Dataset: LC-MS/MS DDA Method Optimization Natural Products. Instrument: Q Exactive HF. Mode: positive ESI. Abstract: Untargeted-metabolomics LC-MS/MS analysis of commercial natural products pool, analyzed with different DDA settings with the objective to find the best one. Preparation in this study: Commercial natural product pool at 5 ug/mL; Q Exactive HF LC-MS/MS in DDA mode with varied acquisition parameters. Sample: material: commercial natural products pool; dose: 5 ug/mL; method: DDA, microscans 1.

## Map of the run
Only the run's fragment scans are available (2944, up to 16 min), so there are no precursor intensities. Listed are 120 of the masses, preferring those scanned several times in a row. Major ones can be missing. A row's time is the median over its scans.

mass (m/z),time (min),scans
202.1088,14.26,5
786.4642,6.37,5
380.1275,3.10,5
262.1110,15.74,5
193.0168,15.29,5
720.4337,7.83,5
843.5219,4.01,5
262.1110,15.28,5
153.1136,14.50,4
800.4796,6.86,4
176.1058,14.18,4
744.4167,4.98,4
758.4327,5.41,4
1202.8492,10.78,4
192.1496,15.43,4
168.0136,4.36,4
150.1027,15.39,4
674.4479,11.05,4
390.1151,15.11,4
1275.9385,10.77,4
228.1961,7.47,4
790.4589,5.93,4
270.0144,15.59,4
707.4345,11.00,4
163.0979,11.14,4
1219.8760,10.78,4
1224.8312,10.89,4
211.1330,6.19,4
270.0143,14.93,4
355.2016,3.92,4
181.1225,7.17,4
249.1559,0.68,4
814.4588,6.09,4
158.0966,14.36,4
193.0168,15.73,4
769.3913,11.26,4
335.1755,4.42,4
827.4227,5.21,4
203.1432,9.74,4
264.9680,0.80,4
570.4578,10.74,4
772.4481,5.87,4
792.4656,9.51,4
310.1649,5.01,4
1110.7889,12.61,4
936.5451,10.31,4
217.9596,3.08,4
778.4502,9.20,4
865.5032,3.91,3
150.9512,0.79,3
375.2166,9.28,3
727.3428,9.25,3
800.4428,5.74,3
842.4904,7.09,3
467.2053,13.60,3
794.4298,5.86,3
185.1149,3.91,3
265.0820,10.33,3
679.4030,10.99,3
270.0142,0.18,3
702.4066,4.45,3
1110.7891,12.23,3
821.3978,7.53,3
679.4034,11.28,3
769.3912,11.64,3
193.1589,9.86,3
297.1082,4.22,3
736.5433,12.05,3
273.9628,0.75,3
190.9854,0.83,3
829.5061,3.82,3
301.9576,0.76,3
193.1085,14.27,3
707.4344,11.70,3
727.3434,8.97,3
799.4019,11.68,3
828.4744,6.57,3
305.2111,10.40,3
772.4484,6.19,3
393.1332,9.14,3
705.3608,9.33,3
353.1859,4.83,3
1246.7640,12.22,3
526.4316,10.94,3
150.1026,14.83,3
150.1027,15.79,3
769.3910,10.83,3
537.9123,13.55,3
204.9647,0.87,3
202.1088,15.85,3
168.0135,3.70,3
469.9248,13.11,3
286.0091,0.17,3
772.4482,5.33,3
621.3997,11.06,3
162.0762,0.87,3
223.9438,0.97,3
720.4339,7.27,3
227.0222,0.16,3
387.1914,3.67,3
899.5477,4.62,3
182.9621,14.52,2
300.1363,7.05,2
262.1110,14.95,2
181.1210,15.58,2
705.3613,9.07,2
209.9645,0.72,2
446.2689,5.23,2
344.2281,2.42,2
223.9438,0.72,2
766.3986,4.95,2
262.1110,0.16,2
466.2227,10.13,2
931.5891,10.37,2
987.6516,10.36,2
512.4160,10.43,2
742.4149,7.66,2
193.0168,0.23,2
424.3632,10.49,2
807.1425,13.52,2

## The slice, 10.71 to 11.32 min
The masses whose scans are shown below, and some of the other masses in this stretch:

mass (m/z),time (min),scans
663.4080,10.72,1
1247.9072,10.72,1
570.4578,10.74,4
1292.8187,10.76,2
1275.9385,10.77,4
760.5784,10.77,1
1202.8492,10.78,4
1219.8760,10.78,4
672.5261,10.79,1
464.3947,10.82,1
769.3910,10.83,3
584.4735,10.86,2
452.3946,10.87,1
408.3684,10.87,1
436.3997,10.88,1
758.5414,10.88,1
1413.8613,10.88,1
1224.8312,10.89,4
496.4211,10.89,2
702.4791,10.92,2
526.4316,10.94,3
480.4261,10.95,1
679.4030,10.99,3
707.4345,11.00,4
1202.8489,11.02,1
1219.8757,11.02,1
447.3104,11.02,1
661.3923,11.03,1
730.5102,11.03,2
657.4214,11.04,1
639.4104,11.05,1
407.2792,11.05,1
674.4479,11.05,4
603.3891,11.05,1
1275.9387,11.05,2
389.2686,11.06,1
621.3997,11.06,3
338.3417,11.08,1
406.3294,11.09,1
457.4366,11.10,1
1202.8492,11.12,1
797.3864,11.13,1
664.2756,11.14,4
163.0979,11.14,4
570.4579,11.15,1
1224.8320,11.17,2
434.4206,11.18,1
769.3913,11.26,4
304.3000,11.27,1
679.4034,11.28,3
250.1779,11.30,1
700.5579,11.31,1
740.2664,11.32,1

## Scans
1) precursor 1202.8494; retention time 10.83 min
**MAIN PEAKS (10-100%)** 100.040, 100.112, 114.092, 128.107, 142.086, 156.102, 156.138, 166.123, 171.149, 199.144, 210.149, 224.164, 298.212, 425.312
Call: Likely formula C62H111N11O12 ([M+H]+, ion C62H112N11O12+). Confidence 1.00. Likely class: Peptidomimetics.
Peak assignments: 100.040 C4H6NO2+; 100.112 C6H14N+; 114.092 C6H12NO+; 128.107 C7H14NO+; 142.086 C7H12NO2+; 156.102 C8H14NO2+; 156.138 C9H18NO+; 166.123 C10H16NO+; 171.149 C9H19N2O+; 199.144 C10H19N2O2+; 210.149 C12H20NO2+; 224.164 C13H22NO2+; 298.212 C15H28N3O3+

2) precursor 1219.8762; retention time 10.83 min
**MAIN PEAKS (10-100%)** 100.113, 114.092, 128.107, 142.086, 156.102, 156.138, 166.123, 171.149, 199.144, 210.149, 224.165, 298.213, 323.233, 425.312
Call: Comes out with scan 1, and together they fit one molecule, C62H111N11O12, as [M+H]+ there and [M+NH4]+ here. That would make the ion C62H115N12O12+.
Peak assignments: 100.113 C6H14N+; 114.092 C6H12NO+; 128.107 C7H14NO+; 142.086 C7H12NO2+; 156.102 C8H14NO2+; 156.138 C9H18NO+; 166.123 C10H16NO+; 171.149 C9H19N2O+; 199.144 C10H19N2O2+; 210.149 C12H20NO2+; 224.165 C13H22NO2+; 298.213 C15H28N3O3+; 323.233 C18H31N2O3+

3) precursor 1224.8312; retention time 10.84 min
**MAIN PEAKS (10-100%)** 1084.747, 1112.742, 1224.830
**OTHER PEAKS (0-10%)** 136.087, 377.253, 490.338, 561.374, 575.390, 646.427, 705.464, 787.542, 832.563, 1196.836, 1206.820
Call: Composition C62H111N11NaO12+; not identified further. Confidence 1.00.
Peak assignments: 136.087 C7H10N3+; 1084.747 C54H99N11NaO10+; 1112.742 C55H99N11NaO11+; 1196.836 C61H111N11NaO11+ (CO lost); 1206.820 C62H109N11NaO11+ (H2O lost); 1224.830 C62H111N11NaO12+ (precursor)

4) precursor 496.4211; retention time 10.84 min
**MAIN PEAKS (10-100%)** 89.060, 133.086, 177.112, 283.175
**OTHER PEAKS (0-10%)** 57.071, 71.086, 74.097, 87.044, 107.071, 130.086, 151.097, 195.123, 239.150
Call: Likely formula C26H54O7 ([M+NH4]+, ion C26H58NO7+). Confidence 0.91.
Peak assignments: 283.175 C12H27O7+

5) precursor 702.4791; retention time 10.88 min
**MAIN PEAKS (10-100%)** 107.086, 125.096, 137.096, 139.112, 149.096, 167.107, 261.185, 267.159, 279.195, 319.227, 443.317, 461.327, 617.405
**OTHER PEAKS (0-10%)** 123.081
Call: Likely formula C37H64O11 ([M+NH4]+, ion C37H68NO11+). Confidence 1.00. Likely class: Fatty Acyls.
Peak assignments: 107.086 C8H11+; 123.081 C8H11O+; 125.096 C8H13O+; 137.096 C9H13O+; 139.112 C9H15O+; 149.096 C10H13O+; 167.107 C10H15O2+; 261.185 C17H25O2+; 267.159 C15H23O4+; 279.195 C17H27O3+; 319.227 C20H31O3+; 617.405 C36H57O8+
Structure candidates for C37H64O11 [M+NH4]+, most likely first: 0.12 CCC1(C2OC(C3OC(O)(CO)C(C)CC3C)CC2C)CCC(C2(C)CCC3(CC(O)C(C)C(C(C)C(OC)C(C)C(=O)OC)O3)O2)O1; 0.04 CCC1(C2OC(C3OC(CO)(OC)C(C)CC3C)CC2C)CCC(C2(C)CCC3(CC(O)C(C)C(C(C)C(OC)C(C)C(=O)O)O3)O2)O1; 0.03 CCC1(C2CCC(CC)(C3OC(C4OC(O)(CO)C(C)CC4C)CC3C)O2)CCC2(CC(O)C(C)C(C(C)C(OC)C(C)C(=O)O)O2)O1; 0.81 something else

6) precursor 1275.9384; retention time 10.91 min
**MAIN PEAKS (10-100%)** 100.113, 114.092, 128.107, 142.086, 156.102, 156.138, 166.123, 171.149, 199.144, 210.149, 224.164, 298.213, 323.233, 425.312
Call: Composition C66H123N12O12+; not identified further. Confidence 0.91.
Peak assignments: 100.113 C6H14N+; 114.092 C6H12NO+; 128.107 C7H14NO+; 142.086 C7H12NO2+; 156.102 C8H14NO2+; 156.138 C9H18NO+; 166.123 C10H16NO+; 171.149 C9H19N2O+; 199.144 C10H19N2O2+; 210.149 C12H20NO2+; 224.164 C13H22NO2+; 298.213 C15H28N3O3+; 323.233 C18H31N2O3+

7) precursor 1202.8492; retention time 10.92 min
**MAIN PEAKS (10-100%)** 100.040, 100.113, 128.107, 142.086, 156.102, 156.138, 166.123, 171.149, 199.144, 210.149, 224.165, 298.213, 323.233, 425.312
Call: Composition C62H112N11O12+; not identified further. Confidence 1.00. Likely class: Peptidomimetics.
Peak assignments: 100.040 C4H6NO2+; 100.113 C6H14N+; 128.107 C7H14NO+; 142.086 C7H12NO2+; 156.102 C8H14NO2+; 156.138 C9H18NO+; 166.123 C10H16NO+; 171.149 C9H19N2O+; 199.144 C10H19N2O2+; 210.149 C12H20NO2+; 224.165 C13H22NO2+; 298.213 C15H28N3O3+; 323.233 C18H31N2O3+

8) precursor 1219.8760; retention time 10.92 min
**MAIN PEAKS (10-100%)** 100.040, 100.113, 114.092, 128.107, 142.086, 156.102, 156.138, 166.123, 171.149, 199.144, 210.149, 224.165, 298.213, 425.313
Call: Comes out with scan 1, and together they fit one molecule, C62H111N11O12, as [M+H]+ there and [M+NH4]+ here. So this ion is probably C62H115N12O12+.
Peak assignments: 100.040 C4H6NO2+; 100.113 C6H14N+; 114.092 C6H12NO+; 128.107 C7H14NO+; 142.086 C7H12NO2+; 156.102 C8H14NO2+; 156.138 C9H18NO+; 166.123 C10H16NO+; 171.149 C9H19N2O+; 199.144 C10H19N2O2+; 210.149 C12H20NO2+; 224.165 C13H22NO2+; 298.213 C15H28N3O3+

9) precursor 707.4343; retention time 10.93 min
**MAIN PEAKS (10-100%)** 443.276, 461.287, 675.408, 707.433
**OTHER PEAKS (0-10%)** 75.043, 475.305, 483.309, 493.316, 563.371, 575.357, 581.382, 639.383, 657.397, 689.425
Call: Appears at about the same time as scan 5, and together they fit one molecule, C37H64O11, as [M+NH4]+ there and [M+Na]+ here. The ion is then C37H64NaO11+.
Peak assignments: 443.276 C25H40NaO5+; 483.309 C28H44NaO5+; 675.408 C36H60NaO10+ (CH4O lost); 707.433 C37H64NaO11+ (precursor)

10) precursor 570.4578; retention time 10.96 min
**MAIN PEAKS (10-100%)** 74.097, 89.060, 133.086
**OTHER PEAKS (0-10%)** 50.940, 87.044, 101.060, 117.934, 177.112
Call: Likely formula C29H60O9 ([M+NH4]+, ion C29H64NO9+). Confidence 0.94. Likely class: Organooxygen compounds.
Peak assignments: 87.044 C4H7O2+; 89.060 C4H9O2+; 101.060 C5H9O2+; 133.086 C6H13O3+; 177.112 C8H17O4+
Structure candidates for C29H60O9 [M+NH4]+, most likely first: 0.26 CCCCCCCCCCCC(C)OCCOCCOCCOCCOCCOCCOCCOCCO; 0.14 CCCCCCCCCCCCCOCCOCCOCCOCCOCCOCCOCCOCCO; 0.04 CCCCCCCCCCC(CC)OCCOCCOCCOCCOCCOCCOCCOCCO (in silico); 0.03 CCCCCCC(CCCCCC)OCCOCCOCCOCCOCCOCCOCCOCCO (in silico); 0.53 something else

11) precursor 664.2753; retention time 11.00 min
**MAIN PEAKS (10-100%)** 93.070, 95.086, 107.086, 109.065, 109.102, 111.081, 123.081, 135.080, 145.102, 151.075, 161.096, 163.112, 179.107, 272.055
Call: Composition C36H42NO11+; not identified further. Confidence 0.93.
Peak assignments: 93.070 C7H9+; 95.086 C7H11+; 107.086 C8H11+; 109.065 C7H9O+; 109.102 C8H13+; 111.081 C7H11O+; 123.081 C8H11O+; 135.080 C9H11O+; 145.102 C11H13+; 151.075 C9H11O2+; 161.096 C11H13O+; 163.112 C11H15O+; 179.107 C11H15O2+; 272.055 C14H10NO5+

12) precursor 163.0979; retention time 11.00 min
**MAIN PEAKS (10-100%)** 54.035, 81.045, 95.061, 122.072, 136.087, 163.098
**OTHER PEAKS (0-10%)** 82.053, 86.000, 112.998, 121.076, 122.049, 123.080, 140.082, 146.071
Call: Composition C8H11N4+; not identified further. Confidence 1.00.
Peak assignments: 54.035 C3H4N+; 81.045 C4H5N2+ (C4H6N2 lost); 95.061 C5H7N2+ (C3H4N2 lost); 121.076 C7H9N2+ (CH2N2 lost); 122.072 C6H8N3+ (C2H3N lost); 136.087 C7H10N3+ (HCN lost); 146.071 C8H8N3+ (NH3 lost); 163.098 C8H11N4+ (precursor)

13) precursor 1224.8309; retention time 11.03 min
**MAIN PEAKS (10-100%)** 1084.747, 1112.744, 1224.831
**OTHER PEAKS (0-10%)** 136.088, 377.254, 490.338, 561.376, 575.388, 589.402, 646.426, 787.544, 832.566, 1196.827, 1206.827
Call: Likely formula C62H111N11O12 ([M+Na]+, ion C62H111N11NaO12+). Confidence 0.99.
Peak assignments: 136.088 C7H10N3+; 1084.747 C54H99N11NaO10+; 1224.831 C62H111N11NaO12+ (precursor)

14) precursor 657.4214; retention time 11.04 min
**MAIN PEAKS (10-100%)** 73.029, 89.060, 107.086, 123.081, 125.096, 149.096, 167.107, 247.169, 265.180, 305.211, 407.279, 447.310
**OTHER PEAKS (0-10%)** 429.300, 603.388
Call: [M+H]+ of C35H60O11; a weak lead is Monensin B, COC(C(C)C(=O)O)C(C)C1OC2(CCC(C)(C3CCC(C)(C4OC(C5OC(O)(CO)C(C)CC5C)CC4C)O3)O2)CC(O)C1C or something close to it. Confidence 0.51.
Peak assignments: 73.029 C3H5O2+; 89.060 C4H9O2+; 107.086 C8H11+; 123.081 C8H11O+; 125.096 C8H13O+; 149.096 C10H13O+; 167.107 C10H15O2+; 247.169 C16H23O2+; 265.180 C16H25O3+; 305.211 C19H29O3+; 407.279 C24H39O5+
Structure candidates for C35H60O11 [M+H]+, most likely first: 0.28 Monensin B, COC(C(C)C(=O)O)C(C)C1OC2(CCC(C)(C3CCC(C)(C4OC(C5OC(O)(CO)C(C)CC5C)CC4C)O3)O2)CC(O)C1C; 0.03 CCC1(C2OC(C3OC(O)(CO)C(C)CC3C)CC2C)CCC(C2(C)CCC3(CC(O)C(C)C(C(C)C(O)C(C)C(=O)O)O3)O2)O1; 0.69 something else

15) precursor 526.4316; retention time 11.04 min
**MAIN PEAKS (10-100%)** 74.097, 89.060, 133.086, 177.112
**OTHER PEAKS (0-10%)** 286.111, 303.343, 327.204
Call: Likely formula C27H56O8 ([M+NH4]+, ion C27H60NO8+). Confidence 0.96. Likely class: Organooxygen compounds.
Structure candidates for C27H56O8 [M+NH4]+, most likely first: 0.19 CCCCCCCCCCCCCOCCOCCOCCOCCOCCOCCOCCO; 0.10 CCCCCCCCCCCC(C)OCCOCCOCCOCCOCCOCCOCCO (in silico); 0.71 something else

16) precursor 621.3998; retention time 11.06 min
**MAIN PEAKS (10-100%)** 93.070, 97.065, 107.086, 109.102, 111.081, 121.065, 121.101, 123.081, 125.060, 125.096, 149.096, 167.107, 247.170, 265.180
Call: Comes out with scan 14, and the two masses fit one molecule, C35H60O11, as [M+H]+ there and [M+H-2H2O]+ here. The ion is then C35H57O9+.
Peak assignments: 93.070 C7H9+; 97.065 C6H9O+; 107.086 C8H11+; 109.102 C8H13+; 111.081 C7H11O+; 121.065 C8H9O+; 121.101 C9H13+; 123.081 C8H11O+; 125.060 C7H9O2+; 125.096 C8H13O+; 149.096 C10H13O+; 167.107 C10H15O2+; 247.170 C16H23O2+; 265.180 C16H25O3+

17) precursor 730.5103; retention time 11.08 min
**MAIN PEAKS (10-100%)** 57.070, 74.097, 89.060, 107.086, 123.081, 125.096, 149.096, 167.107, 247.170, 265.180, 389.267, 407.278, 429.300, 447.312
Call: Composition C39H72NO11+; not identified further. Confidence 0.95.
Peak assignments: 57.070 C4H9+; 107.086 C8H11+; 123.081 C8H11O+; 125.096 C8H13O+; 149.096 C10H13O+; 167.107 C10H15O2+; 247.170 C16H23O2+; 265.180 C16H25O3+

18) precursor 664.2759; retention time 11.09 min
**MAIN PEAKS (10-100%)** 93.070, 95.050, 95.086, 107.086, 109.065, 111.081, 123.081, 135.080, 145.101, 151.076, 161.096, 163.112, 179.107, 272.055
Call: Composition C36H42NO11+; not identified further. Confidence 0.93.
Peak assignments: 93.070 C7H9+; 95.050 C6H7O+; 95.086 C7H11+; 107.086 C8H11+; 109.065 C7H9O+; 111.081 C7H11O+; 123.081 C8H11O+; 135.080 C9H11O+; 145.101 C11H13+; 151.076 C9H11O2+; 161.096 C11H13O+; 163.112 C11H15O+; 179.107 C11H15O2+; 272.055 C14H10NO5+

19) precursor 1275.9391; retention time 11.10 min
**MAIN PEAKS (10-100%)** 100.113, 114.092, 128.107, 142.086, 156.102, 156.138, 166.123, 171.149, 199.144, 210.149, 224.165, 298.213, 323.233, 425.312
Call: Composition C66H123N12O12+; not identified further. Confidence 0.91.
Peak assignments: 100.113 C6H14N+; 114.092 C6H12NO+; 128.107 C7H14NO+; 142.086 C7H12NO2+; 156.102 C8H14NO2+; 156.138 C9H18NO+; 166.123 C10H16NO+; 171.149 C9H19N2O+; 199.144 C10H19N2O2+; 210.149 C12H20NO2+; 224.165 C13H22NO2+; 298.213 C15H28N3O3+; 323.233 C18H31N2O3+

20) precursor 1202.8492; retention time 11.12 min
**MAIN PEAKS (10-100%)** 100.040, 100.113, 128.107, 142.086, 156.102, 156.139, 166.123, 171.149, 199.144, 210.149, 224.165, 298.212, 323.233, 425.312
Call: Likely formula C62H111N11O12 ([M+H]+, ion C62H112N11O12+). Confidence 1.00. Likely class: Peptidomimetics.
Peak assignments: 100.040 C4H6NO2+; 100.113 C6H14N+; 128.107 C7H14NO+; 142.086 C7H12NO2+; 156.102 C8H14NO2+; 156.139 C9H18NO+; 166.123 C10H16NO+; 171.149 C9H19N2O+; 199.144 C10H19N2O2+; 210.149 C12H20NO2+; 224.165 C13H22NO2+; 298.212 C15H28N3O3+; 323.233 C18H31N2O3+; 425.312 C21H45O8+

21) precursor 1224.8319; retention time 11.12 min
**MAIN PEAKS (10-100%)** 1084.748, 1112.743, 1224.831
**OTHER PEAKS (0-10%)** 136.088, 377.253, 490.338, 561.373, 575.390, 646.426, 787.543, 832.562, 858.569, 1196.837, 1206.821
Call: Comes out with scan 20, and the two masses fit one molecule, C62H111N11O12, as [M+H]+ there and [M+Na]+ here. So this ion is probably C62H111N11NaO12+.
Peak assignments: 136.088 C7H10N3+; 1084.748 C54H99N11NaO10+; 1196.837 C61H111N11NaO11+ (CO lost); 1206.821 C62H109N11NaO11+ (H2O lost); 1224.831 C62H111N11NaO12+ (precursor)

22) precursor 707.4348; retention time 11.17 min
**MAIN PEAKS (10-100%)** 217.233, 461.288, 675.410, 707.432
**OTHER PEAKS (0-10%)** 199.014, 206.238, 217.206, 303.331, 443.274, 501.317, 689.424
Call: This mass peaks at the same time as that of scan 5, and the two masses fit one molecule, C37H64O11, as [M+NH4]+ there and [M+Na]+ here. The ion is then C37H64NaO11+.
Peak assignments: 461.288 C25H42NaO6+; 675.410 C36H60NaO10+ (CH4O lost); 689.424 C37H62NaO10+ (H2O lost); 707.432 C37H64NaO11+ (precursor)
Structure candidates for C37H64O11 [M+Na]+, most likely first: 0.12 CCC1(C2OC(C3OC(O)(CO)C(C)CC3C)CC2C)CCC(C2(C)CCC3(CC(O)C(C)C(C(C)C(OC)C(C)C(=O)OC)O3)O2)O1; 0.09 CCC1(C2OC(C3OC(CO)(OC)C(C)CC3C)CC2C)CCC(C2(C)CCC3(CC(O)C(C)C(C(C)C(OC)C(C)C(=O)O)O3)O2)O1; 0.07 CCC1(C2OC(C3OC(O)(CO)C(C)CC3C)CC2C)CCC(C2(C)CCC3(CC(OC)C(C)C(C(C)C(OC)C(C)C(=O)O)O3)O2)O1; 0.07 Kijimicin, CCC(O)C1(C)CC(C)C(O)(C2CC(C)C(C3(C)CCC(C4CCC5(O4)OC(C(C)C(OC)C(C)C(=O)O)C(C)C(OC)C5C)O3)O2)O1; 0.65 something else

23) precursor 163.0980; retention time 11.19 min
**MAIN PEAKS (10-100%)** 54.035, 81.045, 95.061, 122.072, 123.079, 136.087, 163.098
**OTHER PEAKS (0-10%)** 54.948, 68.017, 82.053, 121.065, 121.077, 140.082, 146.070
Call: Composition C8H11N4+; not identified further. Confidence 1.00.
Peak assignments: 54.035 C3H4N+; 81.045 C4H5N2+ (C4H6N2 lost); 95.061 C5H7N2+ (C3H4N2 lost); 121.077 C7H9N2+ (CH2N2 lost); 122.072 C6H8N3+ (C2H3N lost); 123.079 C6H9N3+•; 136.087 C7H10N3+ (HCN lost); 163.098 C8H11N4+ (precursor)

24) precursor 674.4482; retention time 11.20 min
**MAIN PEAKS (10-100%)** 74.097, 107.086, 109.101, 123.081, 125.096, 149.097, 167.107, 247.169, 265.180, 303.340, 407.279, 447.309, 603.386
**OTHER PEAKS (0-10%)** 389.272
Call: Elutes with scan 14, and together they fit one molecule, C35H60O11, as [M+H]+ there and [M+NH4]+ here. So this ion is probably C35H64NO11+.
Peak assignments: 107.086 C8H11+; 109.101 C8H13+; 123.081 C8H11O+; 125.096 C8H13O+; 149.097 C10H13O+; 167.107 C10H15O2+; 247.169 C16H23O2+; 265.180 C16H25O3+; 407.279 C24H39O5+

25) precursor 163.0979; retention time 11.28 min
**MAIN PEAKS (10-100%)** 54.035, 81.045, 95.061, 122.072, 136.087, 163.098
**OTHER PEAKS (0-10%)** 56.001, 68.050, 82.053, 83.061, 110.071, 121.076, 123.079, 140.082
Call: Composition C8H11N4+; not identified further. Confidence 1.00.
Peak assignments: 54.035 C3H4N+; 81.045 C4H5N2+ (C4H6N2 lost); 95.061 C5H7N2+ (C3H4N2 lost); 122.072 C6H8N3+ (C2H3N lost); 136.087 C7H10N3+ (HCN lost); 163.098 C8H11N4+ (precursor)

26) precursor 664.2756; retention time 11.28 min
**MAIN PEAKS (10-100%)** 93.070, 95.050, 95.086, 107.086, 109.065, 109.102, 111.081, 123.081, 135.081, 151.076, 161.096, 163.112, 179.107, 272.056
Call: Composition C36H42NO11+; not identified further. Confidence 0.93.
Peak assignments: 93.070 C7H9+; 95.050 C6H7O+; 95.086 C7H11+; 107.086 C8H11+; 109.065 C7H9O+; 109.102 C8H13+; 111.081 C7H11O+; 123.081 C8H11O+; 135.081 C9H11O+; 151.076 C9H11O2+; 161.096 C11H13O+; 163.112 C11H15O+; 179.107 C11H15O2+; 272.056 C14H10NO5+

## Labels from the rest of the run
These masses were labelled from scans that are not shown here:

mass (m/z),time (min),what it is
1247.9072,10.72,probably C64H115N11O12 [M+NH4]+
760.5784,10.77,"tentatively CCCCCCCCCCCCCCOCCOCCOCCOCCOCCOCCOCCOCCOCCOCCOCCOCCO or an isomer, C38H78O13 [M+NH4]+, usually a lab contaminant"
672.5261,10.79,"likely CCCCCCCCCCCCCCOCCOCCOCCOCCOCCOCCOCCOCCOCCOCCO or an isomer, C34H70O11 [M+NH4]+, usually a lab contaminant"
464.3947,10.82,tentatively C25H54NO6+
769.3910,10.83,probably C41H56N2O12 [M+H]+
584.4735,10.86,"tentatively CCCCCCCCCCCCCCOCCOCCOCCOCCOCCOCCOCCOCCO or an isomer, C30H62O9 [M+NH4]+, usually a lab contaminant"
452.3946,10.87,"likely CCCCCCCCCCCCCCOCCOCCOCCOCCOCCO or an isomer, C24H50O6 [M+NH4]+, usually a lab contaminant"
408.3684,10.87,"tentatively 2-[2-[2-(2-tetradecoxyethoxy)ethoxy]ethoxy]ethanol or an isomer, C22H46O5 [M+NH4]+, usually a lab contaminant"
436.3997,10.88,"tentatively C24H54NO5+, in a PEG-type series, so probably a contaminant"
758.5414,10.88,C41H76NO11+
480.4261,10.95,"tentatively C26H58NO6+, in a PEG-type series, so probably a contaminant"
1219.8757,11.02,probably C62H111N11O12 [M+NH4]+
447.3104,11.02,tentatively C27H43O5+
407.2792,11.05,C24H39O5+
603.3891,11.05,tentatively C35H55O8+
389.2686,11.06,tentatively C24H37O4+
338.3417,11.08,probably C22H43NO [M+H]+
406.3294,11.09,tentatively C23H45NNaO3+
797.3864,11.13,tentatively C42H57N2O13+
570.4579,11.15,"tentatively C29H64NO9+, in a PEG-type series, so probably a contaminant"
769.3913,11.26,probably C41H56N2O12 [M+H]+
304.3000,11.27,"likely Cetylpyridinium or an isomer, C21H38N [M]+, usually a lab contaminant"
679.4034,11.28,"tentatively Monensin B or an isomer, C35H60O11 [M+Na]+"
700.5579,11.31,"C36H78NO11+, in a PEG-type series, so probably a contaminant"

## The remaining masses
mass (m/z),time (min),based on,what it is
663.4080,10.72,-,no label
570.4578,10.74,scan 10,"probably C29H60O9 [M+NH4]+, in a PEG-type series, so probably a contaminant"
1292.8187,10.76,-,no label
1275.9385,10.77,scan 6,C66H123N12O12+
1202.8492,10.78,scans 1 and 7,probably C62H111N11O12 [M+H]+
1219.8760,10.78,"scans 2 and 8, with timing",probably [M+NH4]+ of the molecule that gives 1202.8492 (C62H111N11O12)
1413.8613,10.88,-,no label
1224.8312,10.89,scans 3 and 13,probably C62H111N11O12 [M+Na]+
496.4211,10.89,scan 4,"probably C26H54O7 [M+NH4]+, in a PEG-type series, so probably a contaminant"
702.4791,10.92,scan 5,probably C37H64O11 [M+NH4]+
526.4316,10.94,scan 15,"probably C27H56O8 [M+NH4]+, in a PEG-type series, so probably a contaminant"
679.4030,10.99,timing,probably [M+Na]+ of the molecule that gives 657.4214 (tentatively Monensin B or an isomer)
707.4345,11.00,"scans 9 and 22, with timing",probably [M+Na]+ of the molecule that gives 702.4791 (C37H64O11)
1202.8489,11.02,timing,probably [M+H]+ of the molecule that gives 1219.8757 (C62H111N11O12)
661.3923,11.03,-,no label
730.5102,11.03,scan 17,C39H72NO11+
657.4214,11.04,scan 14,"tentatively Monensin B or an isomer, C35H60O11 [M+H]+"
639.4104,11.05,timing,probably [M+H-H2O]+ of the molecule that gives 657.4214 (tentatively Monensin B or an isomer)
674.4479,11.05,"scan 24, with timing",probably [M+NH4]+ of the molecule that gives 657.4214 (tentatively Monensin B or an isomer)
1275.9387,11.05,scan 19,C66H123N12O12+
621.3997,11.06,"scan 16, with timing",probably [M+H-2H2O]+ of the molecule that gives 657.4214 (tentatively Monensin B or an isomer)
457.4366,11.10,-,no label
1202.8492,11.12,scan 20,probably C62H111N11O12 [M+H]+
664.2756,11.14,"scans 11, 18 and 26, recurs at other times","C36H42NO11+ (perhaps background, or a peak's tail)"
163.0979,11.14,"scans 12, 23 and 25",C8H11N4+
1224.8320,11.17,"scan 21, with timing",probably [M+Na]+ of the molecule that gives 1202.8492 (C62H111N11O12)
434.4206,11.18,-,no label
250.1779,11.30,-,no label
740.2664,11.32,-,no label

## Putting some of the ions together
- At 10.78 min, 2 masses probably come from one molecule, C62H111N11O12: 1202.8492 [M+H]+ and 1219.8760 [M+NH4]+.
- At 10.92 min, 2 masses probably come from one molecule, C37H64O11: 702.4791 [M+NH4]+ and 707.4345 [M+Na]+.
- At 11.02 min, 2 masses probably come from one molecule, C62H111N11O12: 1219.8757 [M+NH4]+ and 1202.8489 [M+H]+.
- At 11.04 min, 5 masses probably come from one molecule, tentatively Monensin B or an isomer (C35H60O11): 657.4214 [M+H]+, 679.4030 [M+Na]+, 674.4479 [M+NH4]+, 639.4104 [M+H-H2O]+ and 621.3997 [M+H-2H2O]+.
- At 11.12 min, 2 masses probably come from one molecule, C62H111N11O12: 1202.8492 [M+H]+ and 1224.8320 [M+Na]+.